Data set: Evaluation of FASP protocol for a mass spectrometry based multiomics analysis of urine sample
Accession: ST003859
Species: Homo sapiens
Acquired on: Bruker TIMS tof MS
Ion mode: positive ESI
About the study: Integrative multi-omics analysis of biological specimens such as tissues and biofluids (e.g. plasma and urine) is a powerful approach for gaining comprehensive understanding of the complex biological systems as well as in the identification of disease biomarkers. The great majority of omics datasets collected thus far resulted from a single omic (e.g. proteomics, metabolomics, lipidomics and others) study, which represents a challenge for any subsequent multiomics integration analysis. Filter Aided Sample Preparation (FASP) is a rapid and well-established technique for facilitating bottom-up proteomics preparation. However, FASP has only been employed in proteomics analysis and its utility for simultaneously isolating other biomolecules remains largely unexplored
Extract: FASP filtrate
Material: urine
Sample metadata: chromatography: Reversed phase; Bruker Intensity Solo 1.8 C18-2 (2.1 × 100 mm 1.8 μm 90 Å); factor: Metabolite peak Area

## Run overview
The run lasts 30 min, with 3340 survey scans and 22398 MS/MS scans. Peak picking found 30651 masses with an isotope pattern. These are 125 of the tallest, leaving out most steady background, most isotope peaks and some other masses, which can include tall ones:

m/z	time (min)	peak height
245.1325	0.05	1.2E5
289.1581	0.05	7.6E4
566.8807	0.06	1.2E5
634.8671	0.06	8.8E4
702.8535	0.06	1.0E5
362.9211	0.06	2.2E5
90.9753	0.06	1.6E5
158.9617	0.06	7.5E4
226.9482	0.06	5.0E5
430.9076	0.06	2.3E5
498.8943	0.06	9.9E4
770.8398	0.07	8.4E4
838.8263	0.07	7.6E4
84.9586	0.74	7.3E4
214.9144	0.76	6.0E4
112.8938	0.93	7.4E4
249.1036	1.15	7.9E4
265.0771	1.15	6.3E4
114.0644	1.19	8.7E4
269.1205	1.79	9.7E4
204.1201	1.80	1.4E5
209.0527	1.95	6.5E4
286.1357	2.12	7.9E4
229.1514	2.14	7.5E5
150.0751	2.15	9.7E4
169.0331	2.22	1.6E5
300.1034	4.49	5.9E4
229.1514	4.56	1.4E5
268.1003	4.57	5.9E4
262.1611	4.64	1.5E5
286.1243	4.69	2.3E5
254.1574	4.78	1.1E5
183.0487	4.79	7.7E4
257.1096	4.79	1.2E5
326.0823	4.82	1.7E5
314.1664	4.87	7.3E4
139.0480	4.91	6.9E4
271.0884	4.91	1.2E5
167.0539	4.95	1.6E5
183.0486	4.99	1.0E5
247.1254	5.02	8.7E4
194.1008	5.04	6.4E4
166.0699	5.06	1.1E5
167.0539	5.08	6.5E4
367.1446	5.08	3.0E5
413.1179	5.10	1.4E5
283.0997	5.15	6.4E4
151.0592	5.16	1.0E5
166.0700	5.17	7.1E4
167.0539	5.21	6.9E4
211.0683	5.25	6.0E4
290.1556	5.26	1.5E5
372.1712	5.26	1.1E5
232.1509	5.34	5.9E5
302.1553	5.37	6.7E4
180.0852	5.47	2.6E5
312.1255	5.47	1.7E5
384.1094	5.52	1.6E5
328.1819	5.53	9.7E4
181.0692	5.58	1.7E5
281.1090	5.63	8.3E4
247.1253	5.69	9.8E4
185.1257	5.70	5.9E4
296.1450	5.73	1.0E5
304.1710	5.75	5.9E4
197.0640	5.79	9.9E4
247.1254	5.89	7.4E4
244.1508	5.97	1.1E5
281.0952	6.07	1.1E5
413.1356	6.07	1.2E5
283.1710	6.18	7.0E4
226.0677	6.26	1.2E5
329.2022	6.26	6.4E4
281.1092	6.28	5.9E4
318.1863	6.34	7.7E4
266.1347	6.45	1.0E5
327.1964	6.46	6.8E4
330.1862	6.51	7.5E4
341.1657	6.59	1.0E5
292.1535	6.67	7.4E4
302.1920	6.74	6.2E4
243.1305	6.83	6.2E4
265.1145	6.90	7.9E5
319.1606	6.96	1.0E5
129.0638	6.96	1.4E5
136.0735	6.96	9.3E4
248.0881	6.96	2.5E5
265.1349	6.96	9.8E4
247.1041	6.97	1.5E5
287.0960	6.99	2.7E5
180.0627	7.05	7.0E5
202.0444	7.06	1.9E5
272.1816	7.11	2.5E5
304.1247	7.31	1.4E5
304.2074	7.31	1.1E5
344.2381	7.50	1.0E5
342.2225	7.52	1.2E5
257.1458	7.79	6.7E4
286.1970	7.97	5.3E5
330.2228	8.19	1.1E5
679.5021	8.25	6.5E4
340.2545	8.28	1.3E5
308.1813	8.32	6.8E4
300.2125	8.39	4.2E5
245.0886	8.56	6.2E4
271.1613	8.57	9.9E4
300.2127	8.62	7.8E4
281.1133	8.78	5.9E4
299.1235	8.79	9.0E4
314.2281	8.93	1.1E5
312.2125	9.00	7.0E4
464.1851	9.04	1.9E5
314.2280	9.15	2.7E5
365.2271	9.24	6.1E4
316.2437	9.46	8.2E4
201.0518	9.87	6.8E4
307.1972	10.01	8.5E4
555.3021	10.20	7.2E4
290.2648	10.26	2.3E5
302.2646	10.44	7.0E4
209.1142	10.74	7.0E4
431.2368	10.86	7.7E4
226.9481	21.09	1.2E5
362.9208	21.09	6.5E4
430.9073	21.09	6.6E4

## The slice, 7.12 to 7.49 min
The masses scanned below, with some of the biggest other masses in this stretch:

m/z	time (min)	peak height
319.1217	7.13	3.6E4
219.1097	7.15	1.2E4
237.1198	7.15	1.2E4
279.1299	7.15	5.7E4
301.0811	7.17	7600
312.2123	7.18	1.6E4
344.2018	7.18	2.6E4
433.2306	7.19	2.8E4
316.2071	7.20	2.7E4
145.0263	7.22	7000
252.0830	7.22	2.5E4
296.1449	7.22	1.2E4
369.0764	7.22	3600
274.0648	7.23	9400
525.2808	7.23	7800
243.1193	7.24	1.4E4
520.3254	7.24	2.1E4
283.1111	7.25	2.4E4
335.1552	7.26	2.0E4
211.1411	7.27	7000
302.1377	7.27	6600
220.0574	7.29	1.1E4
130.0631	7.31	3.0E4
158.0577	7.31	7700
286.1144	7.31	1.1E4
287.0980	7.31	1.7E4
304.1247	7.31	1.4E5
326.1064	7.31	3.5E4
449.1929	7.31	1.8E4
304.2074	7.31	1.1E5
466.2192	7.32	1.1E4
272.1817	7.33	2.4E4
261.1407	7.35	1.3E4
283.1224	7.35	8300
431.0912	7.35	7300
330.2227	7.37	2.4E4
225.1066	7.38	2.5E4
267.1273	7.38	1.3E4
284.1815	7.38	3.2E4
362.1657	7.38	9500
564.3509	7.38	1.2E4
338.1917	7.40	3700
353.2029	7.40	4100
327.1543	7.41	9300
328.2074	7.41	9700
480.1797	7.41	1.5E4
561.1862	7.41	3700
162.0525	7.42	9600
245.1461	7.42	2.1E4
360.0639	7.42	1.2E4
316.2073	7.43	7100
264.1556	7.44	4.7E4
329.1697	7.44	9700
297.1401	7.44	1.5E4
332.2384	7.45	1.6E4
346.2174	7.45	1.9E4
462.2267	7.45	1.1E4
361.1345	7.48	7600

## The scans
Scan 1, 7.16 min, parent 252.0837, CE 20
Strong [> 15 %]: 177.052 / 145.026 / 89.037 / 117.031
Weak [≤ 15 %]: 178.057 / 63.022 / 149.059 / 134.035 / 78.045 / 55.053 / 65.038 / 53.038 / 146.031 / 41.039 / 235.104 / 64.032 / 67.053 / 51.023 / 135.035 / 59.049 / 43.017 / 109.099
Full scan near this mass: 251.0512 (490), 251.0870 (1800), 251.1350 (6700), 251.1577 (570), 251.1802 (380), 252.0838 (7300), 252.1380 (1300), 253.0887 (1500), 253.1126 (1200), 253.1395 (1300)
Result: Ion formula C12H14NO5+; adduct and structure open. Estimated probability 0.99.
Assigned peaks:
  41.039: C3H5+
  53.038: C4H5+
  55.053: C4H7+
  63.022: C5H3+
  65.038: C5H5+
  89.037: C7H5+
  117.031: C8H5O+
  145.026: C9H5O2+
  149.059: C9H9O2+
  177.052: C10H9O3+ loss of C2H5NO2

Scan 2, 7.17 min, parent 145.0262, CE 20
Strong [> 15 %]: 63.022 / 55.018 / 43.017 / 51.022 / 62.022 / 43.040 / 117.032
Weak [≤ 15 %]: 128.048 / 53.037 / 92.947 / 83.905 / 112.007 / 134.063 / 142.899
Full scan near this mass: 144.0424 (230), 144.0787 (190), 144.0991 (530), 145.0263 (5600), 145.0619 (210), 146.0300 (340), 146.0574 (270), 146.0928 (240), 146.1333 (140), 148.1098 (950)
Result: Comes out with scan 1, whose fragments include this mass, so it may be a piece formed before the scan. Without that clue: Ion formula C9H5O2+; adduct and structure open. Possibly formed in the source.

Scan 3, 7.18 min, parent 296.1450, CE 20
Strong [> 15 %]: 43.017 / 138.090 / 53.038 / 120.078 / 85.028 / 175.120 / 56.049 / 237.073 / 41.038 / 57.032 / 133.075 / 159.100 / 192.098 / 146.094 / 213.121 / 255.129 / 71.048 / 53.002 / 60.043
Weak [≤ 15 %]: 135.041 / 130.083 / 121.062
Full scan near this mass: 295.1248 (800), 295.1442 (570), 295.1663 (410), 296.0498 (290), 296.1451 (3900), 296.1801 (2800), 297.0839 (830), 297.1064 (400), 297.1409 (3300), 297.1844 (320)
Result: Best ion formula, uncertain: C15H22NO5+. A better scan would help confirm this. Estimated probability 0.78. The spectrum may be mixed.
Assigned peaks:
  41.038: C3H5+
  43.017: C2H3O+
  53.002: C3HO+
  53.038: C4H5+
  56.049: C3H6N+
  57.032: C3H5O+
  60.043: C2H6NO+
  71.048: C4H7O+
  85.028: C4H5O2+
  121.062: C8H9O+
  138.090: C8H12NO+
  159.100: C8H15O3+
  237.073: C12H13O5+ loss of C3H9N

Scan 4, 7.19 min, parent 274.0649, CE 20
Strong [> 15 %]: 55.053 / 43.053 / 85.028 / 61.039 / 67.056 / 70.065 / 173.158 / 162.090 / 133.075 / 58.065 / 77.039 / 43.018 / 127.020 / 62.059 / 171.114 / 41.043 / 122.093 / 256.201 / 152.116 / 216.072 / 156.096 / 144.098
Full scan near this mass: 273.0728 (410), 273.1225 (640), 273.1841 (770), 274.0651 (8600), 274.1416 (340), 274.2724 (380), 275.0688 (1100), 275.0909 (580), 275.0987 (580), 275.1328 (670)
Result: Ion formula C12H13NNaO5+; adduct and structure open. This ion alone may not settle the call.

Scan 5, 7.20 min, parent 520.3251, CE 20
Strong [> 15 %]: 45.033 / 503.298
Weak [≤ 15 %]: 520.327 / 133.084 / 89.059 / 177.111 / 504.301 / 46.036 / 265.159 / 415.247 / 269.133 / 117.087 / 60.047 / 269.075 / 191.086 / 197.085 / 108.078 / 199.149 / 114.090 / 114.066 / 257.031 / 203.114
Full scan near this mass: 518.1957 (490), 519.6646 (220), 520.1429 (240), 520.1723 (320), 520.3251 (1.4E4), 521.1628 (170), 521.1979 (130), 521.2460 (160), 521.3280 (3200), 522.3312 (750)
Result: Tentatively undecaethylene glycol, OCCOCCOCCOCCOCCOCCOCCOCCOCCOCCOCCO (C22H46O12, [M+NH4]+). Estimated probability 0.60.
Assigned peaks:
  45.033: C2H5O+
  89.059: C4H9O2+
  133.084: C6H13O3+
  177.111: C8H17O4+
  265.159: C19H21O+
  503.298: C22H47O12+ loss of NH3
  520.327: C22H50NO12+ precursor
Chance of each structure for C22H46O12 [M+NH4]+:
  undecaethylene glycol, OCCOCCOCCOCCOCCOCCOCCOCCOCCOCCOCCO, p=0.60
  something else, p=0.40

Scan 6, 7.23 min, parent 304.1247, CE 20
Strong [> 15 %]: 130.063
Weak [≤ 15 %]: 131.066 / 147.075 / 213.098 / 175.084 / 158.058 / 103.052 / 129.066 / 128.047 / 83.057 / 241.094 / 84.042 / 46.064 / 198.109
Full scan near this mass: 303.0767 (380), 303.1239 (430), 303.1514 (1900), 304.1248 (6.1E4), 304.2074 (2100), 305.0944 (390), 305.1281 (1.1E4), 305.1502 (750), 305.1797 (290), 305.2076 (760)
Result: [M+H]+ of C15H17N3O4, probably indol-3-ylacetylglutamine, NC(=O)CCC(NC(=O)Cc1c[nH]c2ccccc12)C(=O)O. Estimated probability 0.74.
Assigned peaks:
  130.063: C9H8N+ indolylmethyl (quinolinium)
  147.075: C5H11N2O3+
Chance of each structure for C15H17N3O4 [M+H]+:
  indol-3-ylacetylglutamine, NC(=O)CCC(NC(=O)Cc1c[nH]c2ccccc12)C(=O)O, p=0.74
  something else, p=0.26

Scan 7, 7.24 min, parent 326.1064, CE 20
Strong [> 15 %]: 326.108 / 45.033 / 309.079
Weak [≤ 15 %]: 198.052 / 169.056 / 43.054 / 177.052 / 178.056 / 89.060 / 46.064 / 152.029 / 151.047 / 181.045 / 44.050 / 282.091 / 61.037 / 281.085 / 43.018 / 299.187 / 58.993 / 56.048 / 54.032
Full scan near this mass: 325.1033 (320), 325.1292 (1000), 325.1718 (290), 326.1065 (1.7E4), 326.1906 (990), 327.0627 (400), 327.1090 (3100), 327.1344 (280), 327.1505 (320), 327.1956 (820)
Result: Comes out with scan 6, and the two masses fit one molecule, C15H17N3O4, as [M+H]+ there and [M+Na]+ here. Tentatively indol-3-ylacetylglutamine, NC(=O)CCC(NC(=O)Cc1c[nH]c2ccccc12)C(=O)O (C15H17N3O4, [M+Na]+). This ion alone may not settle the call. Estimated probability 0.69.
Assigned peaks:
  43.018: C2H3O+
  43.054: C3H7+
  44.050: C2H6N+
  45.033: C2H5O+
  46.064: C2H8N+
  56.048: C3H6N+
  151.047: C5H8N2NaO2+
  169.056: C5H10N2NaO3+
  178.056: C6H9N3NaO2+
  181.045: C7H10NaO4+
  281.085: C14H14N2NaO3+ loss of CH3NO
  326.108: C15H17N3NaO4+ precursor

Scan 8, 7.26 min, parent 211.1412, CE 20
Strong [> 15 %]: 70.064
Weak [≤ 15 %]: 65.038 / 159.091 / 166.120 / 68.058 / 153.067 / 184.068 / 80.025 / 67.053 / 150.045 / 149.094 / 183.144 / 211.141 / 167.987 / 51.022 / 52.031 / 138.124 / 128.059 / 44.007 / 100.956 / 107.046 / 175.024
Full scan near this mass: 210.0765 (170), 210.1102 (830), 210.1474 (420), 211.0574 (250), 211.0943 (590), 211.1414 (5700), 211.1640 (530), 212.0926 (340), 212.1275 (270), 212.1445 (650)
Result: Ion formula C11H19N2O2+; adduct and structure open. Estimated probability 0.94.
Assigned peaks:
  65.038: C5H5+
  67.053: C5H7+
  70.064: C4H8N+
  149.094: C10H13O+ loss of CH6N2O
  159.091: C10H11N2+
  166.120: C10H16NO+ loss of CH3NO
  211.141: C11H19N2O2+ precursor
Chance of each structure for C11H18N2O2 [M+H]+:
  Cyclo(proline-leucine), CC(C)CC1NC(=O)C2CCCN2C1=O, p=0.43
  something else, p=0.57

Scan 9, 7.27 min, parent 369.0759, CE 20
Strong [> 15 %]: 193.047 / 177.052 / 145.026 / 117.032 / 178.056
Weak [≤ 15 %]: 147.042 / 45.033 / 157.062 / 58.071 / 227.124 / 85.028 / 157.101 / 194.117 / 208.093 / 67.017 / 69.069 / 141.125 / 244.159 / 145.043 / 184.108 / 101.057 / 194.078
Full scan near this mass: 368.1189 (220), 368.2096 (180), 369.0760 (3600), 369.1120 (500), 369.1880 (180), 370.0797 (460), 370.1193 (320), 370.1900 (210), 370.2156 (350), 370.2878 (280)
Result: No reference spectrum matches. Candidate ion formulas, none certain: C12H21N2O7S2+, score 0.08. Losses from the precursor: C6H8O6 to 193.047. By mass alone: 69.069 C5H9+, 45.033 C2H5O+.

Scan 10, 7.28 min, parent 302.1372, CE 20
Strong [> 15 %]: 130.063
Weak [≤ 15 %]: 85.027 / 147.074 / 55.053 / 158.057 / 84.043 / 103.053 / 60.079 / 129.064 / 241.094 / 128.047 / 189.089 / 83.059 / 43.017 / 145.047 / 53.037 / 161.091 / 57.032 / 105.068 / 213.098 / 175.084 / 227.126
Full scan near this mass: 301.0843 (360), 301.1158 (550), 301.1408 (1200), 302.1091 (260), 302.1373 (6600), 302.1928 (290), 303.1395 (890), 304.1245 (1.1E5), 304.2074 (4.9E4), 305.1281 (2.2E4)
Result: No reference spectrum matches. Formula: undetermined. By mass alone: 55.053 C4H7+.

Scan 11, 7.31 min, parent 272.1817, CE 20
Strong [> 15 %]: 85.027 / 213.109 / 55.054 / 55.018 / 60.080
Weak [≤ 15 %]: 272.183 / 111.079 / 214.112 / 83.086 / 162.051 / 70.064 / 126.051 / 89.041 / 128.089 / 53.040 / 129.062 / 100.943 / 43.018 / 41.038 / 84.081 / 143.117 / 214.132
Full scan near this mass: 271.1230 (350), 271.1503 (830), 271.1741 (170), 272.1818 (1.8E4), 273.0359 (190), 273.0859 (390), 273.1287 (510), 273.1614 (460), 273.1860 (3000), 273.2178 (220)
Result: Ion formula C14H26NO4+; adduct and structure open. Estimated probability 1.00.
Assigned peaks:
  53.040: C4H5+
  55.018: C3H3O+
  55.054: C4H7+
  60.080: C3H10N+
  70.064: C4H8N+
  83.086: C6H11+
  85.027: C4H5O2+
  111.079: C7H11O+
  213.109: C11H17O4+ loss of C3H9N
  272.183: C14H26NO4+ precursor

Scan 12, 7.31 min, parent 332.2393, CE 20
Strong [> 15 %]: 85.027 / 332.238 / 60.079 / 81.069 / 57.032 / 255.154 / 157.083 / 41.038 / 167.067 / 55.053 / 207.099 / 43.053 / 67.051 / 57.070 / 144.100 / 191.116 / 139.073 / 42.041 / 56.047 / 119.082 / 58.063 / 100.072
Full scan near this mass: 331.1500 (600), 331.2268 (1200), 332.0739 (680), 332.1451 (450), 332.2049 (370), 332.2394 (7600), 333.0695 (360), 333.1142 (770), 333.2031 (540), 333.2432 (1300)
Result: Level 3: CAR 10:0;O | C17H33NO5 | [M+H]+.
Assigned peaks:
  41.038: C3H5+
  43.053: C3H7+
  55.053: C4H7+
  56.047: C3H6N+
  57.032: C3H5O+
  57.070: C4H9+
  58.063: C3H8N+
  60.079: C3H10N+
  81.069: C6H9+
  85.027: C4H5O2+
  139.073: C8H11O2+
  144.100: C7H14NO2+
  157.083: C8H13O3+
  332.238: C17H34NO5+ precursor

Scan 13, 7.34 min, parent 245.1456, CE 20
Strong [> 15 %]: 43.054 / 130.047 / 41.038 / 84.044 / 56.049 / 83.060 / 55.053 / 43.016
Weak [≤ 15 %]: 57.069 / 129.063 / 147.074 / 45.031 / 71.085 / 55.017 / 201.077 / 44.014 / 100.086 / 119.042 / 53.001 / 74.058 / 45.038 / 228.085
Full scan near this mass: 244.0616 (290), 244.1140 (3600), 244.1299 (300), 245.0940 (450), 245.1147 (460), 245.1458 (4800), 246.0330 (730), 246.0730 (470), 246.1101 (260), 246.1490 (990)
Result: Ion C11H21N2O4+, likely [M+H]+ of C11H20N2O4; structure open. Estimated probability 0.95.
Assigned peaks:
  41.038: C3H5+
  43.016: C2H3O+
  43.054: C3H7+
  44.014: CH2NO+
  53.001: C3HO+
  55.017: C3H3O+
  55.053: C4H7+
  56.049: C3H6N+
  57.069: C4H9+
  71.085: C5H11+
  74.058: C3H8NO+
  83.060: C4H7N2+
  84.044: C4H6NO+
  129.063: C5H9N2O2+

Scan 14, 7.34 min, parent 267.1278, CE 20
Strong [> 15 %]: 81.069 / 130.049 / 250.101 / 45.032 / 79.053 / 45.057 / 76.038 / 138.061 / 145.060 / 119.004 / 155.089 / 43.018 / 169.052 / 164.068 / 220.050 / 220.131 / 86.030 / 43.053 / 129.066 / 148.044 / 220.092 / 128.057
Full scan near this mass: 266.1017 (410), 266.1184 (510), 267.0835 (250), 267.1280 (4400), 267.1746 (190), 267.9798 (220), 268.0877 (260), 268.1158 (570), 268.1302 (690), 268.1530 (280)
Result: Ion C11H20N2NaO4+, likely [M+Na]+ of C11H20N2O4; structure open. Estimated probability 0.91. Likely class: Carboxylic acids and derivatives. This ion alone may not settle the call.
Assigned peaks:
  43.018: C2H3O+
  43.053: C3H7+
  45.032: C2H5O+
  76.038: C2H6NO2+
  79.053: C6H7+
  130.049: C5H8NO3+
  164.068: C7H11NNaO2+
  220.092: C10H15NNaO3+ loss of CH5NO
  250.101: C11H17NNaO4+ loss of NH3

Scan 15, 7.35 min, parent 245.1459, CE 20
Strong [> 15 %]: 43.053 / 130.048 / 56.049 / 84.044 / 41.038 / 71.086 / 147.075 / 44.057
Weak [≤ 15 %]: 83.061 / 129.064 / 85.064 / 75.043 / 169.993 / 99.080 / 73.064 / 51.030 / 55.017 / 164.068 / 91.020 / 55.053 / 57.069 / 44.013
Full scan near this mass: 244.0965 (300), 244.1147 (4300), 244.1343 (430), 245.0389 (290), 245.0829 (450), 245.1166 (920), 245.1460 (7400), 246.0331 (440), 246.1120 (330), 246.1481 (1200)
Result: Ion C11H21N2O4+, likely [M+H]+ of C11H20N2O4; structure open. Estimated probability 0.98.
Assigned peaks:
  41.038: C3H5+
  43.053: C3H7+
  44.013: CH2NO+
  55.017: C3H3O+
  55.053: C4H7+
  56.049: C3H6N+
  57.069: C4H9+
  71.086: C5H11+
  73.064: C4H9O+
  75.043: C3H7O2+
  83.061: C4H7N2+
  84.044: C4H6NO+
  85.064: C5H9O+
  99.080: C6H11O+
  129.064: C5H9N2O2+
  130.048: C5H8NO3+
  147.075: C5H11N2O3+ loss of C6H10O
  164.068: C9H10NO2+

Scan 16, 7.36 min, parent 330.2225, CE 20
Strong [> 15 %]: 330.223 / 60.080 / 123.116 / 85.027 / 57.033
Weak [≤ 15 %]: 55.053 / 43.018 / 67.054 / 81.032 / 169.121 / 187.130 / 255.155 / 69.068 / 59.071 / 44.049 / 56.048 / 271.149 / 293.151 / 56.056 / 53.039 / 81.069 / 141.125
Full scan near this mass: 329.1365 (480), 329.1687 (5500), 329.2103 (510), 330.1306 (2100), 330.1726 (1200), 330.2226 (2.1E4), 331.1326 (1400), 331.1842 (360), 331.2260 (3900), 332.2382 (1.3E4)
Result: Ion C17H32NO5+, likely [M+H]+ of C17H31NO5; structure open. Estimated probability 0.89.
Assigned peaks:
  43.018: C2H3O+
  44.049: C2H6N+
  53.039: C4H5+
  55.053: C4H7+
  56.048: C3H6N+
  57.033: C3H5O+
  60.080: C3H10N+
  67.054: C5H7+
  69.068: C5H9+
  81.032: C5H5O+
  81.069: C6H9+
  85.027: C4H5O2+
  123.116: C9H15+
  141.125: C9H17O+
  169.121: C10H17O2+
  187.130: C10H19O3+
  330.223: C17H32NO5+ precursor

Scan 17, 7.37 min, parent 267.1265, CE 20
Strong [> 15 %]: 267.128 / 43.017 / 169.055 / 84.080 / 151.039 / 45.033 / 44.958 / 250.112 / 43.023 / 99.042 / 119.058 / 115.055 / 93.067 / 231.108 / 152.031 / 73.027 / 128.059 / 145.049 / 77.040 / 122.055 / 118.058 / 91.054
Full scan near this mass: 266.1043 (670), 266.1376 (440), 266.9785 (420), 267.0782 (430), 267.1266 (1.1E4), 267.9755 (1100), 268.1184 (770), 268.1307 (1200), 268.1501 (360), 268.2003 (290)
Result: Ion C11H20N2NaO4+, likely [M+Na]+ of C11H20N2O4; structure open. This ion alone may not settle the call. Estimated probability 0.78.
Assigned peaks:
  43.017: C2H3O+
  45.033: C2H5O+
  73.027: C3H5O2+
  84.080: C5H10N+
  91.054: C7H7+
  99.042: C3H8NaO2+
  115.055: C9H7+
  122.055: C5H9NNaO+
  145.049: C6H9O4+
  151.039: C8H7O3+
  152.031: C5H7NNaO3+
  267.128: C11H20N2NaO4+ precursor

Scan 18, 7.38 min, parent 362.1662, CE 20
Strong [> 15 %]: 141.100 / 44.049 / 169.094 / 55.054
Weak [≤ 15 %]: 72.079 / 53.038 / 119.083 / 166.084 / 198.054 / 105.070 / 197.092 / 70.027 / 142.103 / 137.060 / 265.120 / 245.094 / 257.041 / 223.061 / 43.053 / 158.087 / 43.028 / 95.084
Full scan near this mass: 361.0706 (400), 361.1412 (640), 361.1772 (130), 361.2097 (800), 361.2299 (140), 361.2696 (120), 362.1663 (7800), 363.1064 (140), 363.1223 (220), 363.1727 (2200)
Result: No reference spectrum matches. Formula: undetermined. By mass alone: 72.079 C4H10N+, 70.027 C3H4NO+, 55.054 C4H7+, 44.049 C2H6N+, 43.053 C3H7+.

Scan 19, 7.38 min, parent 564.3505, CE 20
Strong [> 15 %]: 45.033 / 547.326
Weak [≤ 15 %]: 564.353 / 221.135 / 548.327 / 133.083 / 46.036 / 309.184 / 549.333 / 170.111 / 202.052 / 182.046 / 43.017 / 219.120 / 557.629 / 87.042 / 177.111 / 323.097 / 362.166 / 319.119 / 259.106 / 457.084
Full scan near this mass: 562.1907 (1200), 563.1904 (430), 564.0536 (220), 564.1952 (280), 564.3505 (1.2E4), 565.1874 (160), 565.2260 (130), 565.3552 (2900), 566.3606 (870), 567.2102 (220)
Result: [M+NH4]+ of C24H50O13; a weak lead is dodecaethylene glycol, OCCOCCOCCOCCOCCOCCOCCOCCOCCOCCOCCOCCO or something close to it. Estimated probability 0.62.
Assigned peaks:
  45.033: C2H5O+
  182.046: C8H8NO4+
  221.135: C10H21O5+
  309.184: C21H25O2+
  547.326: C24H51O13+ loss of NH3
  564.353: C24H54NO13+ precursor
Chance of each structure for C24H50O13 [M+NH4]+:
  dodecaethylene glycol, OCCOCCOCCOCCOCCOCCOCCOCCOCCOCCOCCOCCO, p=0.43
  something else, p=0.57

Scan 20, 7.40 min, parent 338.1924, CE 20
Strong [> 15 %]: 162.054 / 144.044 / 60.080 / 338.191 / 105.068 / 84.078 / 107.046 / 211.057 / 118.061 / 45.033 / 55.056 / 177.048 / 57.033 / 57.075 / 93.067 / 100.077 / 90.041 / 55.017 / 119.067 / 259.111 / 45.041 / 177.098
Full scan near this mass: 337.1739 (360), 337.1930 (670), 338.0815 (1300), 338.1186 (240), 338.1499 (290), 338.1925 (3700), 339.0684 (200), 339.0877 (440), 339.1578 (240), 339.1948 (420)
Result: Best ion formula, uncertain: C16H29NNaO5+. This ion alone may not settle the call. Estimated probability 0.73.
Assigned peaks:
  45.033: C2H5O+
  57.033: C3H5O+
  60.080: C3H10N+
  100.077: C5H10NO+
  107.046: C5H8NaO+
  118.061: C6H9NNa+
  144.044: C9H6NO+
  162.054: C9H8NO2+
  211.057: C8H12NaO5+
  338.191: C16H29NNaO5+ precursor

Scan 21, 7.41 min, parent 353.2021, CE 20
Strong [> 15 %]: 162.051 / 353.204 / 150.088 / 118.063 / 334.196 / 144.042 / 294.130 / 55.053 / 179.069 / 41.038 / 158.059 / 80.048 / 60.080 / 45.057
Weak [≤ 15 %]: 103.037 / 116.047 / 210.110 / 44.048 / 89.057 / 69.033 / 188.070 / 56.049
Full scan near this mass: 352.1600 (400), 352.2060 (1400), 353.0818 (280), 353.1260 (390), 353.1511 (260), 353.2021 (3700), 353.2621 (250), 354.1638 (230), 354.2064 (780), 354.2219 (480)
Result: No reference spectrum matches. Formula: undetermined. Losses from the precursor: C3H9N to 294.130. By mass alone: 103.037 C4H7O3+, 60.080 C3H10N+, 56.049 C3H6N+, 55.053 C4H7+, 44.048 C2H6N+, 41.038 C3H5+.

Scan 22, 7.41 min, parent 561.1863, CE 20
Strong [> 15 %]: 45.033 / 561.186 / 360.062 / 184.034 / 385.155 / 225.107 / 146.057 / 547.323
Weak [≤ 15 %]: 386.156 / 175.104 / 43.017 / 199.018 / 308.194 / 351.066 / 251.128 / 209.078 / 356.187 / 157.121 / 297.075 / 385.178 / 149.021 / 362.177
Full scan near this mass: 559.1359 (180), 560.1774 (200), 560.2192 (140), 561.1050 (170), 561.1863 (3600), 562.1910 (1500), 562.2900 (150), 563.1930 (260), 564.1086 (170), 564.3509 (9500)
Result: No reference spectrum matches. Formula: undetermined. Losses from the precursor: C6H8O6 to 385.155. By mass alone: 45.033 C2H5O+, 43.017 C2H3O+.

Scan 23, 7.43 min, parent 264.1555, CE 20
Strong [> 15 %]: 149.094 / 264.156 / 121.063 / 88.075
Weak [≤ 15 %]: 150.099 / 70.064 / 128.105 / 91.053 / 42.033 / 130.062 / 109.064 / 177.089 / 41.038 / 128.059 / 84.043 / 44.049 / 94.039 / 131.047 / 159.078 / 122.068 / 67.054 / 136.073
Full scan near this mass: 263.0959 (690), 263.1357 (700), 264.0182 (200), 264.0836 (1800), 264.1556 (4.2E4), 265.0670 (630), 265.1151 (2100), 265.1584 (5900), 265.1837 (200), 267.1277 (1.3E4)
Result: Ion C15H22NO3+, likely [M+H]+ of C15H21NO3; structure open. Estimated probability 0.94.
Assigned peaks:
  42.033: C2H4N+
  70.064: C4H8N+
  88.075: C4H10NO+
  91.053: C7H7+
  109.064: C7H9O+
  121.063: C8H9O+
  128.105: C7H14NO+
  149.094: C10H13O+
  177.089: C11H13O2+ loss of C4H9NO
  264.156: C15H22NO3+ precursor
Chance of each structure for C15H21NO3 [M+H]+:
  1-(4-methoxyphenyl)-2-methyl-2-morpholin-4-ylpropan-1-one, COc1ccc(C(=O)C(C)(C)N2CCOCC2)cc1, p=0.49
  1-(3-methoxyphenyl)-2-methyl-2-morpholin-4-ylpropan-1-one, COc1cccc(C(=O)C(C)(C)N2CCOCC2)c1, p=0.26
  something else, p=0.25

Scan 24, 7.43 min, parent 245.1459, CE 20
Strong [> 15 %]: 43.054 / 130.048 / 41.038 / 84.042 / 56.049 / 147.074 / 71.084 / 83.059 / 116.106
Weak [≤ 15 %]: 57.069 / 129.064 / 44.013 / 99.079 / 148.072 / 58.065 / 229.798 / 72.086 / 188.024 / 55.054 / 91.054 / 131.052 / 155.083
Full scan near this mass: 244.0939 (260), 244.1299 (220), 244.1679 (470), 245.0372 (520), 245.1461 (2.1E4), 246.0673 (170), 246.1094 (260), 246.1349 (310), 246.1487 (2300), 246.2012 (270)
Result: Ion C11H21N2O4+, likely [M+H]+ of C11H20N2O4; structure open. Estimated probability 0.98. Likely class: Carboxylic acids and derivatives.
Assigned peaks:
  41.038: C3H5+
  43.054: C3H7+
  44.013: CH2NO+
  55.054: C4H7+
  56.049: C3H6N+
  57.069: C4H9+
  58.065: C3H8N+
  71.084: C5H11+
  83.059: C4H7N2+
  84.042: C4H6NO+
  91.054: C7H7+
  99.079: C6H11O+
  116.106: C6H14NO+
  129.064: C5H9N2O2+
  130.048: C5H8NO3+
  147.074: C5H11N2O3+ loss of C6H10O

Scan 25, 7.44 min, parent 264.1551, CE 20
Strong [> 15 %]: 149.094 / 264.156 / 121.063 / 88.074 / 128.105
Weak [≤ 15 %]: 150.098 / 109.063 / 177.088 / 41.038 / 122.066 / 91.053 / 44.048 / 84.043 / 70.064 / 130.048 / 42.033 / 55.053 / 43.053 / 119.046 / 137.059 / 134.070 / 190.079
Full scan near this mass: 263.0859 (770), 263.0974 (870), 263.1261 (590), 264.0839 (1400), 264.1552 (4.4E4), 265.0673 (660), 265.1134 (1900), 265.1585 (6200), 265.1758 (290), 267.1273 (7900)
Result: Ion C15H22NO3+, likely [M+H]+ of C15H21NO3; structure open. Estimated probability 0.94. Likely class: Organooxygen compounds.
Assigned peaks:
  41.038: C3H5+
  44.048: C2H6N+
  84.043: C4H6NO+
  88.074: C4H10NO+
  91.053: C7H7+
  109.063: C7H9O+
  121.063: C8H9O+
  128.105: C7H14NO+
  149.094: C10H13O+
  177.088: C11H13O2+ loss of C4H9NO
  264.156: C15H22NO3+ precursor
Chance of each structure for C15H21NO3 [M+H]+:
  1-(4-methoxyphenyl)-2-methyl-2-morpholin-4-ylpropan-1-one, COc1ccc(C(=O)C(C)(C)N2CCOCC2)cc1, p=0.49
  1-(3-methoxyphenyl)-2-methyl-2-morpholin-4-ylpropan-1-one, COc1cccc(C(=O)C(C)(C)N2CCOCC2)c1, p=0.26
  something else, p=0.25

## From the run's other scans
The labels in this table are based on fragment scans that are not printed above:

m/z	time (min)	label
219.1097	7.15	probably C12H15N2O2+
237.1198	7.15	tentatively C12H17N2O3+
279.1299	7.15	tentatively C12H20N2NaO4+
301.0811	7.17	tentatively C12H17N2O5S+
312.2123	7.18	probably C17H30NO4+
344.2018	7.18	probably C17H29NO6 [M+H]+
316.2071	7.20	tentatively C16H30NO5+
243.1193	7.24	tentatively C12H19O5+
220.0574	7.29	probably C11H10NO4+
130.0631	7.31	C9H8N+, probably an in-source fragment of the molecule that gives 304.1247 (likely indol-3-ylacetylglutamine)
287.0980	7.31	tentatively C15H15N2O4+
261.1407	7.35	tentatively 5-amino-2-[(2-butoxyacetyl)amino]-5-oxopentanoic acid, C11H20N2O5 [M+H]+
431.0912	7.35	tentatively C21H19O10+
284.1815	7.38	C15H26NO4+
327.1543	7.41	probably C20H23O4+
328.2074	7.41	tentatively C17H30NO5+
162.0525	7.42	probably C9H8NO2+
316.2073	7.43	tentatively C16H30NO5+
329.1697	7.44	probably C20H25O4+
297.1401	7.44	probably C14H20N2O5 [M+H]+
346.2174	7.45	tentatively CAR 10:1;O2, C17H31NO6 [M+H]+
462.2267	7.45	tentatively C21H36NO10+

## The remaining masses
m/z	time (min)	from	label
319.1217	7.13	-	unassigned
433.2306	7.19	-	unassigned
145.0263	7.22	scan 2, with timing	C9H5O2+, probably an in-source fragment of the molecule that gives 252.0830 (C12H14NO5+)
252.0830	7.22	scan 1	C12H14NO5+
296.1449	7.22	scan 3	tentatively C15H22NO5+ (the spectrum may be mixed)
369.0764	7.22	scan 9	unassigned
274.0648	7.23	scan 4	probably C12H13NNaO5+
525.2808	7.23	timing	probably [M+Na]+ of the molecule that gives 520.3254 (tentatively undecaethylene glycol), usually a lab contaminant
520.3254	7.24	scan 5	tentatively undecaethylene glycol, C22H46O12 [M+NH4]+, usually a lab contaminant
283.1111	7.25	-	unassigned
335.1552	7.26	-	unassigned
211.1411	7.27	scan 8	C11H19N2O2+
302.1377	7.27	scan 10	unassigned
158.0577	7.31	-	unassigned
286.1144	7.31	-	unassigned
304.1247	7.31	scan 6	likely indol-3-ylacetylglutamine, C15H17N3O4 [M+H]+
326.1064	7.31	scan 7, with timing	probably [M+Na]+ of the molecule that gives 304.1247 (likely indol-3-ylacetylglutamine)
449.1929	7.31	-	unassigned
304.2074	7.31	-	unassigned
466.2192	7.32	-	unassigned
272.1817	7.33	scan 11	C14H26NO4+
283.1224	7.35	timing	probably [M+Na]+ of the molecule that gives 261.1407 (C11H20N2O5)
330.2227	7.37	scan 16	probably C17H31NO5 [M+H]+
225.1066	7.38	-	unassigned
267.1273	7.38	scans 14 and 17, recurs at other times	probably C11H20N2O4 [M+Na]+ (perhaps background, or a peak's tail)
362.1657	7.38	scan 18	unassigned
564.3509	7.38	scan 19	tentatively dodecaethylene glycol or an isomer, C24H50O13 [M+NH4]+, usually a lab contaminant
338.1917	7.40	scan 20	tentatively C16H29NNaO5+
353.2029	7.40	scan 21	unassigned
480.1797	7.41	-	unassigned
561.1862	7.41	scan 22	unassigned
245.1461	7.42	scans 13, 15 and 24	probably C11H20N2O4 [M+H]+
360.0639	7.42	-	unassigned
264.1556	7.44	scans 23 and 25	probably C15H21NO3 [M+H]+
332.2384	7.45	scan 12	CAR 10:0;O, C17H33NO5 [M+H]+
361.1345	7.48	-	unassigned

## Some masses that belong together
- At 7.24 min, 2 masses probably come from one molecule, tentatively undecaethylene glycol (C22H46O12), usually a lab contaminant: 520.3254 [M+NH4]+ and 525.2808 [M+Na]+.
- At 7.31 min, 3 masses probably come from one molecule, likely indol-3-ylacetylglutamine (C15H17N3O4): 304.1247 [M+H]+, 326.1064 [M+Na]+ and 130.0631 fragment.
- At 7.35 min, 2 masses probably come from one molecule, tentatively 5-amino-2-[(2-butoxyacetyl)amino]-5-oxopentanoic acid (C11H20N2O5): 261.1407 [M+H]+ and 283.1224 [M+Na]+.